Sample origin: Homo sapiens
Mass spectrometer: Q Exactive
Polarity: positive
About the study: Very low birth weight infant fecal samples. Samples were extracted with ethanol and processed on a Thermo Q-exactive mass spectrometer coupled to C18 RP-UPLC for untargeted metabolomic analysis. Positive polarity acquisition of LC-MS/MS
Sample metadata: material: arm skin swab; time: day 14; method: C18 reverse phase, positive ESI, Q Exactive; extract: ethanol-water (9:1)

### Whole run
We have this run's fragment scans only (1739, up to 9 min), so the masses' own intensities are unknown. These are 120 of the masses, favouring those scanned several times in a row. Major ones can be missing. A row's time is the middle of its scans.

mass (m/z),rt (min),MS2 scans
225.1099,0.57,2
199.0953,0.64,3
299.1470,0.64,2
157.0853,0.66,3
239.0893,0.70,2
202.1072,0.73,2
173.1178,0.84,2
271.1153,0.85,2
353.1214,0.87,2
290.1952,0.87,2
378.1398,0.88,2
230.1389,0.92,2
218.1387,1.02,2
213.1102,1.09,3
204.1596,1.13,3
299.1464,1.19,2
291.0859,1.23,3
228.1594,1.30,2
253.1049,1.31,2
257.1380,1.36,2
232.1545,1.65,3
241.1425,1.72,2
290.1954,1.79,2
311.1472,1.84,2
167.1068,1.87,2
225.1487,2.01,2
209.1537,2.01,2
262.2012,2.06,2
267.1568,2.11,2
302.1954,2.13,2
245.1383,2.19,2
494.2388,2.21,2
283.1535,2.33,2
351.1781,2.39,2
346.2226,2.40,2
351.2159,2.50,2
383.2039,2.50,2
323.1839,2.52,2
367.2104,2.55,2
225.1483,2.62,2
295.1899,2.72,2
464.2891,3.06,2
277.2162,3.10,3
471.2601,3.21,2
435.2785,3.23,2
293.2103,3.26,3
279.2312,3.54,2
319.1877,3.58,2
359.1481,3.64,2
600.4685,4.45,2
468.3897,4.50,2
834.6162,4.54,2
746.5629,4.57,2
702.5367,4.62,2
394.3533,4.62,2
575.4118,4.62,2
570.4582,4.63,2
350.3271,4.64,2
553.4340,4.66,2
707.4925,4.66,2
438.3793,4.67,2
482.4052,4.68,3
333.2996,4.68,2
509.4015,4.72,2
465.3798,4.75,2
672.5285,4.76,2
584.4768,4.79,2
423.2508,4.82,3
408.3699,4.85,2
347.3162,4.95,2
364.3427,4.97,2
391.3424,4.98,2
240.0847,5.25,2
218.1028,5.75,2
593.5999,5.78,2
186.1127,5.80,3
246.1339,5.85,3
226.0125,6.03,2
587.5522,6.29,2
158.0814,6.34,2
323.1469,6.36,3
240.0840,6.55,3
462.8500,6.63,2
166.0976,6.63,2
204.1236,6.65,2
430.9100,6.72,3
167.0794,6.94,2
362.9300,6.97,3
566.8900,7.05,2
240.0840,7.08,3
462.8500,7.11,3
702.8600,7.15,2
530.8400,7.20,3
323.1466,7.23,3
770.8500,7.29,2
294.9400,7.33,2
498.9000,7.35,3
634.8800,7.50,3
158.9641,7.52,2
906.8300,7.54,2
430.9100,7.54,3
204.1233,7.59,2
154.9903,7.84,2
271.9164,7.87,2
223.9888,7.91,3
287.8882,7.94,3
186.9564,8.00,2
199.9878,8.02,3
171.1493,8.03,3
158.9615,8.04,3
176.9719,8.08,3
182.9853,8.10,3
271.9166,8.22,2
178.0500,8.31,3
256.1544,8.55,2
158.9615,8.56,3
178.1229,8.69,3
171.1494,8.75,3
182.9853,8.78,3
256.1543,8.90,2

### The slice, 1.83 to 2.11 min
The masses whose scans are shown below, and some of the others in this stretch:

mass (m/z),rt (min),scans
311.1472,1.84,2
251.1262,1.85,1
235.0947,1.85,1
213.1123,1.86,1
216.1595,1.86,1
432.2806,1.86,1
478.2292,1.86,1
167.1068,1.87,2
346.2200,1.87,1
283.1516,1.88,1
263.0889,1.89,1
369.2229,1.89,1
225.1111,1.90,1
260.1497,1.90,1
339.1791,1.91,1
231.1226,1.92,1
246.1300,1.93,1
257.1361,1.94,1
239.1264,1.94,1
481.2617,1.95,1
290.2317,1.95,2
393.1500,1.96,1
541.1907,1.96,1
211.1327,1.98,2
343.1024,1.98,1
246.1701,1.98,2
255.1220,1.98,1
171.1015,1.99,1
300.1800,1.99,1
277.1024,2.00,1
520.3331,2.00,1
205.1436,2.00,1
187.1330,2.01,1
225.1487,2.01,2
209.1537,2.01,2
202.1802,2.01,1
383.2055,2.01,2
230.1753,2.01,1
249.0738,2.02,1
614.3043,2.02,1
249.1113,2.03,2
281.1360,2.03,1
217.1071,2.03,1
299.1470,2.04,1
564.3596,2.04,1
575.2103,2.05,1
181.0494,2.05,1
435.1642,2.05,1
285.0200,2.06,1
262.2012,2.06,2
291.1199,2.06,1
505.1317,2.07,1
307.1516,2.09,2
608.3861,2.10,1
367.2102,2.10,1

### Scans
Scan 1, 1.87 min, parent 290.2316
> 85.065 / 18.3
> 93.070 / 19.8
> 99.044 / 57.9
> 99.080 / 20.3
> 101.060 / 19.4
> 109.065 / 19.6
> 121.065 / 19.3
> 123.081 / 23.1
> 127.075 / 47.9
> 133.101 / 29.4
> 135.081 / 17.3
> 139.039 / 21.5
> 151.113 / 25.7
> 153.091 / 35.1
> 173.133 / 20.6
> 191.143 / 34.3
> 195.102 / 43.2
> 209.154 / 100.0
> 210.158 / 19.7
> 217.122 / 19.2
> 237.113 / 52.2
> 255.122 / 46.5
Tentative composition C15H32NO4+. Estimated probability 0.74.

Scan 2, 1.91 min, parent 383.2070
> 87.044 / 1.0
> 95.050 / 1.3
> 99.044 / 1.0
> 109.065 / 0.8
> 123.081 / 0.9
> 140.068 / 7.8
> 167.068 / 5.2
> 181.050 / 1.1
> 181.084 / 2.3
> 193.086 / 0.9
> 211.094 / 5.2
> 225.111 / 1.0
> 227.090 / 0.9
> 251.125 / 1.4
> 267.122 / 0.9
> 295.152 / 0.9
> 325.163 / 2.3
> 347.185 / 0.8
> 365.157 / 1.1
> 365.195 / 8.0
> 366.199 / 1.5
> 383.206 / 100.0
Mass differences fit 2 H2O to 347.185. Small ions: 123.081 C8H11O+, 109.065 C7H9O+, 95.050 C6H7O+, 87.044 C4H7O2+. No formula scored well. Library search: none.

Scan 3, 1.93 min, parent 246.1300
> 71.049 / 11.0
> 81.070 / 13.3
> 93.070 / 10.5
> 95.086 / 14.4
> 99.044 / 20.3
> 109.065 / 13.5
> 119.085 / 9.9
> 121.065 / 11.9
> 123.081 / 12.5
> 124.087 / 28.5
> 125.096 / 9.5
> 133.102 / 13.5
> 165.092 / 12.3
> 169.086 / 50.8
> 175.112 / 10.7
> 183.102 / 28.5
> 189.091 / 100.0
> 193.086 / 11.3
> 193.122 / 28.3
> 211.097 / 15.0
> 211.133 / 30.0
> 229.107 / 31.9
Small ions: 133.102 C10H13+, 119.085 C9H11+, 95.086 C7H11+, 93.070 C7H9+, 81.070 C6H9+. No formula scored well. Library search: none.

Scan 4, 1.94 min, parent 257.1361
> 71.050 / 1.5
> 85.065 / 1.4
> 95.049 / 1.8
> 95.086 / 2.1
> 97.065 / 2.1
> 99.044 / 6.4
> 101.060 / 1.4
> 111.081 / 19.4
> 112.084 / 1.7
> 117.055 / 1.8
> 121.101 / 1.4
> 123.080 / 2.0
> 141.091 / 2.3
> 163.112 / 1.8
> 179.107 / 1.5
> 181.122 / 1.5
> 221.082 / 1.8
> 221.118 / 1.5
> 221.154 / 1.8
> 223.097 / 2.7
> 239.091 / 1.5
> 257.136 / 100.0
Ion C11H22NaO5+, likely [M+Na]+ of C11H22O5; structure open. This ion alone may not settle the call. Estimated probability 0.77.

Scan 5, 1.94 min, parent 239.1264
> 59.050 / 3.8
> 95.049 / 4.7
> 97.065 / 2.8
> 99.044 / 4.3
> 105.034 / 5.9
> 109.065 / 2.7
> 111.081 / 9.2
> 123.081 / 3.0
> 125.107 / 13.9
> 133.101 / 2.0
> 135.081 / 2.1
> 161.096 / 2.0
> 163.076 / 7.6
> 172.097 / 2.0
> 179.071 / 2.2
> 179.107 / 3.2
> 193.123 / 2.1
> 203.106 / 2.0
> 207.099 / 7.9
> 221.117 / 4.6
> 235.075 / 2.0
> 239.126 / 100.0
Mass differences fit H2O to 221.117, CH4O to 207.099, 2 H2O to 203.106, C2H4O2 to 179.107. Small ions: 133.101 C10H13+, 59.050 C3H7O+. No formula scored well. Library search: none.

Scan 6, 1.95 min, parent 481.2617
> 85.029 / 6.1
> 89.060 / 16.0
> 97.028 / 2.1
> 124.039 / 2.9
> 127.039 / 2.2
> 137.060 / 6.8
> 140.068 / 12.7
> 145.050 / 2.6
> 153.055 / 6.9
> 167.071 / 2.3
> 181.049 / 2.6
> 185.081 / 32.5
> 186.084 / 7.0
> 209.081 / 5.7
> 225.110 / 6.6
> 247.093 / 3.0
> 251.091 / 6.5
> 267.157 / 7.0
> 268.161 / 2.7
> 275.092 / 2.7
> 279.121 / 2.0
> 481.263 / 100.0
Tentatively decaethylene glycol, OCCOCCOCCOCCOCCOCCOCCOCCOCCOCCO (C20H42O11, [M+Na]+). This ion alone may not settle the call. Estimated probability 0.64.

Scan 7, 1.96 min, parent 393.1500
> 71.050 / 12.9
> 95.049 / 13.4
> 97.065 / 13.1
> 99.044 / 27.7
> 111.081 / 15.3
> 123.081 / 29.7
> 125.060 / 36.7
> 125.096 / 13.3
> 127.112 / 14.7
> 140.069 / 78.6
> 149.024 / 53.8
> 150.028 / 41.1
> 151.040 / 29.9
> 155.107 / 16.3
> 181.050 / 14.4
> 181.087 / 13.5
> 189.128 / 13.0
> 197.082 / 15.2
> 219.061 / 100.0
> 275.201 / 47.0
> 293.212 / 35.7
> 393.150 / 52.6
Small ions: 155.107 C9H15O2+, 123.081 C8H11O+, 97.065 C6H9O+, 71.050 C4H7O+. No formula scored well. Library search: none.

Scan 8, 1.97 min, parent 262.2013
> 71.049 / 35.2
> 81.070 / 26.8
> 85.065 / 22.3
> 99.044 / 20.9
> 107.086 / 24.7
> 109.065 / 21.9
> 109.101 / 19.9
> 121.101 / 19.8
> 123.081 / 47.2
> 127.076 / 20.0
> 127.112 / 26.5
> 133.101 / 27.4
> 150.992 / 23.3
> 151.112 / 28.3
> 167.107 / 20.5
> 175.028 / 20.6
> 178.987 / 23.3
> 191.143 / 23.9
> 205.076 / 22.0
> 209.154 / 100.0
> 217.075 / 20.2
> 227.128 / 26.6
Ion C13H28NO4+, likely [M+NH4]+ of C13H24O4; structure open. Estimated probability 0.87.

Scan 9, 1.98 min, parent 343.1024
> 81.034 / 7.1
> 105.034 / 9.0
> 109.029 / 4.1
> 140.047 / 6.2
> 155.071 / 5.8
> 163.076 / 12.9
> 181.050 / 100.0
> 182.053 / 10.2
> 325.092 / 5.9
Mass differences fit C6H10O5 to 181.050. [M+H-H2O]+ of C15H20O10; a weak lead is COc1cc(C(=O)OCC2OC(O)C(O)C(O)C2O)cc(OC)c1O or something close to it. Estimated probability 0.55. Likely class: Tannins.

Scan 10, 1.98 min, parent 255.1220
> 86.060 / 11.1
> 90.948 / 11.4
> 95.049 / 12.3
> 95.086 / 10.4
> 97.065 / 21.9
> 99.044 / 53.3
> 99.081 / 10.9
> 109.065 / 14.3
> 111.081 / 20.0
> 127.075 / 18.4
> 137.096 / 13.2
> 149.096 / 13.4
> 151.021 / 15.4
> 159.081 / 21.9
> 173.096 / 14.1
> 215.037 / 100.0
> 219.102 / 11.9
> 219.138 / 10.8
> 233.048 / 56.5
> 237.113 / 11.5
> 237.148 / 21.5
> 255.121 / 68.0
Mass differences fit H2O to 237.113, 2 H2O to 219.102, C6H10O4 to 109.065. Small ions: 95.086 C7H11+, 86.060 C4H8NO+. No formula scored well. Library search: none.

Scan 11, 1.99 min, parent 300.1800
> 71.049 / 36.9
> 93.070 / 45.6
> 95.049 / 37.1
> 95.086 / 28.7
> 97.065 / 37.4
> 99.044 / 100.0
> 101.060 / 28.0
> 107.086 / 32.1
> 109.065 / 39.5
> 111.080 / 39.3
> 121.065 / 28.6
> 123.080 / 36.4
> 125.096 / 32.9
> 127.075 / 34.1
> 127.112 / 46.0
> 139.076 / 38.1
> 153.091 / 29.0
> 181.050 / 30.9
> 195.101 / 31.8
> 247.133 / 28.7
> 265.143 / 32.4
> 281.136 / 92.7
Mass differences fit H2O + NH3 to 265.143. Tentative composition C15H26NO5+. Estimated probability 0.56.

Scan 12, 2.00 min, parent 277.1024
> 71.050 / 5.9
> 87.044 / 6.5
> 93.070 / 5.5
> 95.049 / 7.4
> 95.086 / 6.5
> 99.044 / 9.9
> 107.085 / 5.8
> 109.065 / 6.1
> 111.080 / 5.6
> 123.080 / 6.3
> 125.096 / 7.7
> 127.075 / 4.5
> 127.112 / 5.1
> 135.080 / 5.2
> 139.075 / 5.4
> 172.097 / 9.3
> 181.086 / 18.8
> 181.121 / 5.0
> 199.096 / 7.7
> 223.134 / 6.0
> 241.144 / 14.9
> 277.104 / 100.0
Ion C13H18NaO5+, likely [M+Na]+ of C13H18O5; structure open. Estimated probability 0.74.

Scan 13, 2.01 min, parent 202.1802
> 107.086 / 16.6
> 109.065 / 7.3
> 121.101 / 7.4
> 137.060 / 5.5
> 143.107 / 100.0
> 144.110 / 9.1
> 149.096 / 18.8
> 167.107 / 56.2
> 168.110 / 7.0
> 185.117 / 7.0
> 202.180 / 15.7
Mass differences fit C3H9N to 143.107. Likely Hexanoylcholine, CCCCCC(=O)OCC[N+](C)(C)C (C11H24NO2, [M]+). Estimated probability 0.72. Likely class: Organonitrogen compounds.
Chance of each structure for C11H24NO2 [M]+:
  0.72 Hexanoylcholine, CCCCCC(=O)OCC[N+](C)(C)C
  0.28 other

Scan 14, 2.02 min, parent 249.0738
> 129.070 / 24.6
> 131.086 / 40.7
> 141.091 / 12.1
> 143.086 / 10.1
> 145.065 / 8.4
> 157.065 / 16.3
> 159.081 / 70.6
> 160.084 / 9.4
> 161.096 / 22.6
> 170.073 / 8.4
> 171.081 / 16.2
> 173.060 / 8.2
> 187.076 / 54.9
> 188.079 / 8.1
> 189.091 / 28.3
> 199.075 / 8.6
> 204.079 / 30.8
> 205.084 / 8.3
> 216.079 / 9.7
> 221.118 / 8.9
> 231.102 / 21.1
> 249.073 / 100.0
Tentative composition C11H14NaO5+. This scan alone may not settle the call.

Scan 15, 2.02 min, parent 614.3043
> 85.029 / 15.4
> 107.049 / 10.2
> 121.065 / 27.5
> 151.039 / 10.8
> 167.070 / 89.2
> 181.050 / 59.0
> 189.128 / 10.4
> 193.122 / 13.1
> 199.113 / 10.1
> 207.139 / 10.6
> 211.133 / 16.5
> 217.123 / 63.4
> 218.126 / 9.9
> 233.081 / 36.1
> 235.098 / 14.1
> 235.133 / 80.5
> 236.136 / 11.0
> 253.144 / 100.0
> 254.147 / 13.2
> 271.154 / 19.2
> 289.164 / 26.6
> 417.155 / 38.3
Assigned product ions: 253.144 C14H21O4+, 235.133 C14H19O3+, 217.123 C14H17O2+, 167.070 C9H11O3+. [M+NH4]+ of C26H44O15; a weak lead is CC(CC=CCC(C)C(CC(=O)O)OC1OC(COC2OC(C)C(O)C(O)C2O)C(O)C(O)C1O)C(O)CC(=O)O or something close to it. Estimated probability 0.51.
Chance of each structure for C26H44O15 [M+NH4]+:
  0.12 CC(CC=CCC(C)C(CC(=O)O)OC1OC(COC2OC(C)C(O)C(O)C2O)C(O)C(O)C1O)C(O)CC(=O)O
  0.88 other

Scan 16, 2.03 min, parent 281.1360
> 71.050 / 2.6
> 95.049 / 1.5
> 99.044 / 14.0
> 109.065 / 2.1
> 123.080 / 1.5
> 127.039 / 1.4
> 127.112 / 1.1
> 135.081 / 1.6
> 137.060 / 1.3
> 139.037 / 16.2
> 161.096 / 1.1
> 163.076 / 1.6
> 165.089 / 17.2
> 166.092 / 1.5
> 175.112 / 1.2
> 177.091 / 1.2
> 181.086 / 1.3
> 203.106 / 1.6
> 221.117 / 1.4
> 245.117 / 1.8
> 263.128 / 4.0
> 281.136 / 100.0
Assigned ions: 165.089 C8H14NaO2+, 139.037 C5H8NaO3+, 99.044 C5H7O2+, 71.050 C4H7O+. Ion C13H22NaO5+, likely [M+Na]+ of C13H22O5; structure open. Estimated probability 0.81.

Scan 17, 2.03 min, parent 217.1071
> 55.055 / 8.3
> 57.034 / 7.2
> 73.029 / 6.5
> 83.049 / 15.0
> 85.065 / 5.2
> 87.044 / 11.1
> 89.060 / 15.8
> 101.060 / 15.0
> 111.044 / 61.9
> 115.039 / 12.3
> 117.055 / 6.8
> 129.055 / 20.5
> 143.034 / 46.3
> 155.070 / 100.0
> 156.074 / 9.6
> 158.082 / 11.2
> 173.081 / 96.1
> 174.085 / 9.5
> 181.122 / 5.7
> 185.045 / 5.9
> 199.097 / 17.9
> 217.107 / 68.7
Mass differences fit H2O to 199.097. Assigned ions: 173.081 C8H13O4+, 155.070 C8H11O3+, 143.034 C6H7O4+, 111.044 C6H7O2+. Tentatively Lactone G (AA-DEG), O=C1CCCCC(=O)OCCOCCO1 (C10H16O5, [M+H]+). Estimated probability 0.60.
Chance of each structure for C10H16O5 [M+H]+:
  0.60 Lactone G (AA-DEG), O=C1CCCCC(=O)OCCOCCO1
  0.40 other

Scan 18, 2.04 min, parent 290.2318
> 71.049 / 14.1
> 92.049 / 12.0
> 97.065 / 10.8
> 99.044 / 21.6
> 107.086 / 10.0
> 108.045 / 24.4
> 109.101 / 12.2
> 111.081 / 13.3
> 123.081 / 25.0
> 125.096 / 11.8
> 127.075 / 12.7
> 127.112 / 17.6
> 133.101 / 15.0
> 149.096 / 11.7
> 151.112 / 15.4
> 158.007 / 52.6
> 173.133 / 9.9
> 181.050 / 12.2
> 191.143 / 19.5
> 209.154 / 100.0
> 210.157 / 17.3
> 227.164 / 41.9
Tentative composition C15H32NO4+. Estimated probability 0.81.

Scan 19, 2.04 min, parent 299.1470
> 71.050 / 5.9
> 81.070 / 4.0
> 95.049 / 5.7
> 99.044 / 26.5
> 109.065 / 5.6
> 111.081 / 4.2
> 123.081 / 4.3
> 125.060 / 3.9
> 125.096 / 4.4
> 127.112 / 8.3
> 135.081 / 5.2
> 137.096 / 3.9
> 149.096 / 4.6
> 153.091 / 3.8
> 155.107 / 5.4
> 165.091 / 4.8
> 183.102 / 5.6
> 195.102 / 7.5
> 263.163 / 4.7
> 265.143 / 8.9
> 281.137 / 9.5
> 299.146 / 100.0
Mass differences fit H2O to 281.137. Small ions: 125.096 C8H13O+, 111.081 C7H11O+, 81.070 C6H9+, 71.050 C4H7O+. Candidate ion formulas, none certain: C15H23O6+ 0.82. The first would be C15H22O6 as [M+H]+. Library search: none.

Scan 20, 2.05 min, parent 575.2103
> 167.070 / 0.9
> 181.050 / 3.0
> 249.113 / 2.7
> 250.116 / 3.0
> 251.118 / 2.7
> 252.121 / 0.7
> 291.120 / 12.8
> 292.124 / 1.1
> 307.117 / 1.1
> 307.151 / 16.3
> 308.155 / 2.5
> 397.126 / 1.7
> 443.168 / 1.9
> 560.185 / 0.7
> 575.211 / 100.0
Mass differences fit C5H8O4 to 443.168. [M+Na]+ of C27H36O12; a weak lead is Lyoniside, COc1cc(C2c3c(cc(OC)c(O)c3OC)CC(CO)C2COC2OCC(O)C(O)C2O)cc(OC)c1O or something close to it. Estimated probability 0.58.
Chance of each structure for C27H36O12 [M+Na]+:
  0.18 Lyoniside, COc1cc(C2c3c(cc(OC)c(O)c3OC)CC(CO)C2COC2OCC(O)C(O)C2O)cc(OC)c1O
  0.05 COc1cc(C2c3c(cc(OC)c(OC4OCC(O)C(O)C4O)c3OC)CC(CO)C2CO)cc(OC)c1O
  0.77 other

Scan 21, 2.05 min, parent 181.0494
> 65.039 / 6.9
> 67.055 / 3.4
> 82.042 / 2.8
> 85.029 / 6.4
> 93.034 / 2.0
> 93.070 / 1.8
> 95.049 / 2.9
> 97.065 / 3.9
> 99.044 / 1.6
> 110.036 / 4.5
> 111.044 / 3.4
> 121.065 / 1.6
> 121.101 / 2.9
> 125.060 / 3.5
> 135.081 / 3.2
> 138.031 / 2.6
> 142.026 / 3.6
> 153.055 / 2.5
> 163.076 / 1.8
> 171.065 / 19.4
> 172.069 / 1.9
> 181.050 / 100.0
Mass differences fit CO to 153.055, C3H2O3 to 95.049. The ion is C9H9O4+. May be an in-source fragment. Estimated probability 1.00.

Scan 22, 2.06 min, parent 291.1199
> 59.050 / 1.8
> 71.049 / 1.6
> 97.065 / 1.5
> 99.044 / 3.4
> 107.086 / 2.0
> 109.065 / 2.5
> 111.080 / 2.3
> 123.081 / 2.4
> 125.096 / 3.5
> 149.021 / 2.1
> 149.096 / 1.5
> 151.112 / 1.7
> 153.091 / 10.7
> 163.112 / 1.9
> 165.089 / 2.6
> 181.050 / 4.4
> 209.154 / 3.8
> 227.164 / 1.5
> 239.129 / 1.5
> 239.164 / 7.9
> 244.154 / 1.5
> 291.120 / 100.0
Tentative composition C14H20NaO5+. May be an in-source fragment. Estimated probability 0.82.

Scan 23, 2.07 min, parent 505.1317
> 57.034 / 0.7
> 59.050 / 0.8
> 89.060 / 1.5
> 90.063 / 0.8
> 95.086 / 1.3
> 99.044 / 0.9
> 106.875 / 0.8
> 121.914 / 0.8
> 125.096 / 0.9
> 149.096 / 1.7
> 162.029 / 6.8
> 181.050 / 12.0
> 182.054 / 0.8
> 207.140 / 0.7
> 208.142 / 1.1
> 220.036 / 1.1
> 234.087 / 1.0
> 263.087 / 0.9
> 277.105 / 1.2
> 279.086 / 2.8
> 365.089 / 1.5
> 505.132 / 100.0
[M+Na]+ of C22H26O12; a weak lead is 4-Hydroxy-2-methoxyphenol 1-O-(6-O-syringoyl)glucoside, COc1cc(O)ccc1OC1OC(COC(=O)c2cc(OC)c(O)c(OC)c2)C(O)C(O)C1O or something close to it. Estimated probability 0.52. Likely class: Tannins.
Chance of each structure for C22H26O12 [M+Na]+:
  0.34 4-Hydroxy-2-methoxyphenol 1-O-(6-O-syringoyl)glucoside, COc1cc(O)ccc1OC1OC(COC(=O)c2cc(OC)c(O)c(OC)c2)C(O)C(O)C1O
  0.20 COc1cc(OC2OC(COC(=O)c3cc(OC)c(O)c(OC)c3)C(O)C(O)C2O)ccc1O
  0.46 other

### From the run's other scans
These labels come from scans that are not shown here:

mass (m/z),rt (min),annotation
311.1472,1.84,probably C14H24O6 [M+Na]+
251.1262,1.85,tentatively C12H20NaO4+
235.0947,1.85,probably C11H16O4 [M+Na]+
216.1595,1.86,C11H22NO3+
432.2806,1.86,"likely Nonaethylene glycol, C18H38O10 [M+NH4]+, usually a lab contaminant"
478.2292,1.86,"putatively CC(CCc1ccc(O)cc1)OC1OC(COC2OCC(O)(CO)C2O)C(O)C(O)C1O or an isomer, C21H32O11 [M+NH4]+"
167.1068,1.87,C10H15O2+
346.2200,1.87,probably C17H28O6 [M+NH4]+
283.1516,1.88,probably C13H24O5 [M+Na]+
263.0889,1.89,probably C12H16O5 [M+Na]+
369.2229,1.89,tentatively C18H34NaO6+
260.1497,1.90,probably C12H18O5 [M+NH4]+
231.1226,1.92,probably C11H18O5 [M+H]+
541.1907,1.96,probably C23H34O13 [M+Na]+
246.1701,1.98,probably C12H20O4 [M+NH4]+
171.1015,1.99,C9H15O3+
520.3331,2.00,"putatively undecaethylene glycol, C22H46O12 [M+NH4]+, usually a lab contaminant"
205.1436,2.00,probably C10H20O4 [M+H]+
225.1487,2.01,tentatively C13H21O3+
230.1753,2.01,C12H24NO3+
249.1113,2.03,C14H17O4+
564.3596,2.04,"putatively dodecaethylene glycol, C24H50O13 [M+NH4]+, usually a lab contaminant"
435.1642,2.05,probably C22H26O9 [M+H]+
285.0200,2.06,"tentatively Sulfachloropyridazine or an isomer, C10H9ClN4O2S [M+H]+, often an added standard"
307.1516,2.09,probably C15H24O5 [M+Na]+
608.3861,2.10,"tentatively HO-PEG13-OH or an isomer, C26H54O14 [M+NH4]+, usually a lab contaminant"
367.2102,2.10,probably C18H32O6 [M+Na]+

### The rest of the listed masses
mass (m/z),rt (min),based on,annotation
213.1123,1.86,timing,probably [M+H]+ of the molecule that gives 235.0947 (C11H16O4)
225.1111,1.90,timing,probably [M+H-H2O]+ of the molecule that gives 260.1497 (C12H18O5)
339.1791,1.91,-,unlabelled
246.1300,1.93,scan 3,unlabelled
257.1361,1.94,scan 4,probably C11H22O5 [M+Na]+
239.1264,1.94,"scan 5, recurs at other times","unlabelled (perhaps background, or a peak's tail)"
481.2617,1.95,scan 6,"tentatively decaethylene glycol, C20H42O11 [M+Na]+, usually a lab contaminant"
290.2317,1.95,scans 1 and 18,tentatively C15H32NO4+
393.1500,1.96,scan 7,unlabelled
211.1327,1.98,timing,probably [M+H-H2O]+ of the molecule that gives 246.1701 (C12H20O4)
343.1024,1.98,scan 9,"tentatively COc1cc(C(=O)OCC2OC(O)C(O)C(O)C2O)cc(OC)c1O or an isomer, C15H20O10 [M+H-H2O]+"
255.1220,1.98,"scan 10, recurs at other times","unlabelled (perhaps background, or a peak's tail)"
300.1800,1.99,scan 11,tentatively C15H26NO5+
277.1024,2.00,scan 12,probably C13H18O5 [M+Na]+
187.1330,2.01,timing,probably [M+H-H2O]+ of the molecule that gives 205.1436 (C10H20O4)
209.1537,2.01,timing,probably [M+H-2H2O]+ of the molecule that gives 262.2012 (C13H24O4)
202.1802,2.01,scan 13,"likely Hexanoylcholine, C11H24NO2 [M]+"
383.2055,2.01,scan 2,unlabelled
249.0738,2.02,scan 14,tentatively C11H14NaO5+
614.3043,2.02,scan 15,"tentatively CC(CC=CCC(C)C(CC(=O)O)OC1OC(COC2OC(C)C(O)C(O)C2O)C(O)C(O)C1O)C(O)CC(=O)O or an isomer, C26H44O15 [M+NH4]+"
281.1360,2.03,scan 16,probably C13H22O5 [M+Na]+
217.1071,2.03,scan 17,"tentatively Lactone G (AA-DEG), C10H16O5 [M+H]+, usually a lab contaminant"
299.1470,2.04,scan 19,unlabelled
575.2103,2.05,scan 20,"tentatively Lyoniside or an isomer, C27H36O12 [M+Na]+"
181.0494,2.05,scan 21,C9H9O4+
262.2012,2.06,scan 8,probably C13H24O4 [M+NH4]+
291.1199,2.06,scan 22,tentatively C14H20NaO5+
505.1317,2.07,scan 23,"tentatively 4-Hydroxy-2-methoxyphenol 1-O-(6-O-syringoyl)glucoside or an isomer, C22H26O12 [M+Na]+"

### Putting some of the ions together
- At 1.85 min, 2 masses probably come from one molecule, C11H16O4: 235.0947 [M+Na]+ and 213.1123 [M+H]+.
- At 1.90 min, 2 masses probably come from one molecule, C12H18O5: 260.1497 [M+NH4]+ and 225.1111 [M+H-H2O]+.
- At 1.98 min, 2 masses probably come from one molecule, C12H20O4: 246.1701 [M+NH4]+ and 211.1327 [M+H-H2O]+.
- At 2.00 min, 2 masses probably come from one molecule, C10H20O4: 205.1436 [M+H]+ and 187.1330 [M+H-H2O]+.
- At 2.06 min, 2 masses probably come from one molecule, C13H24O4: 262.2012 [M+NH4]+ and 209.1537 [M+H-2H2O]+.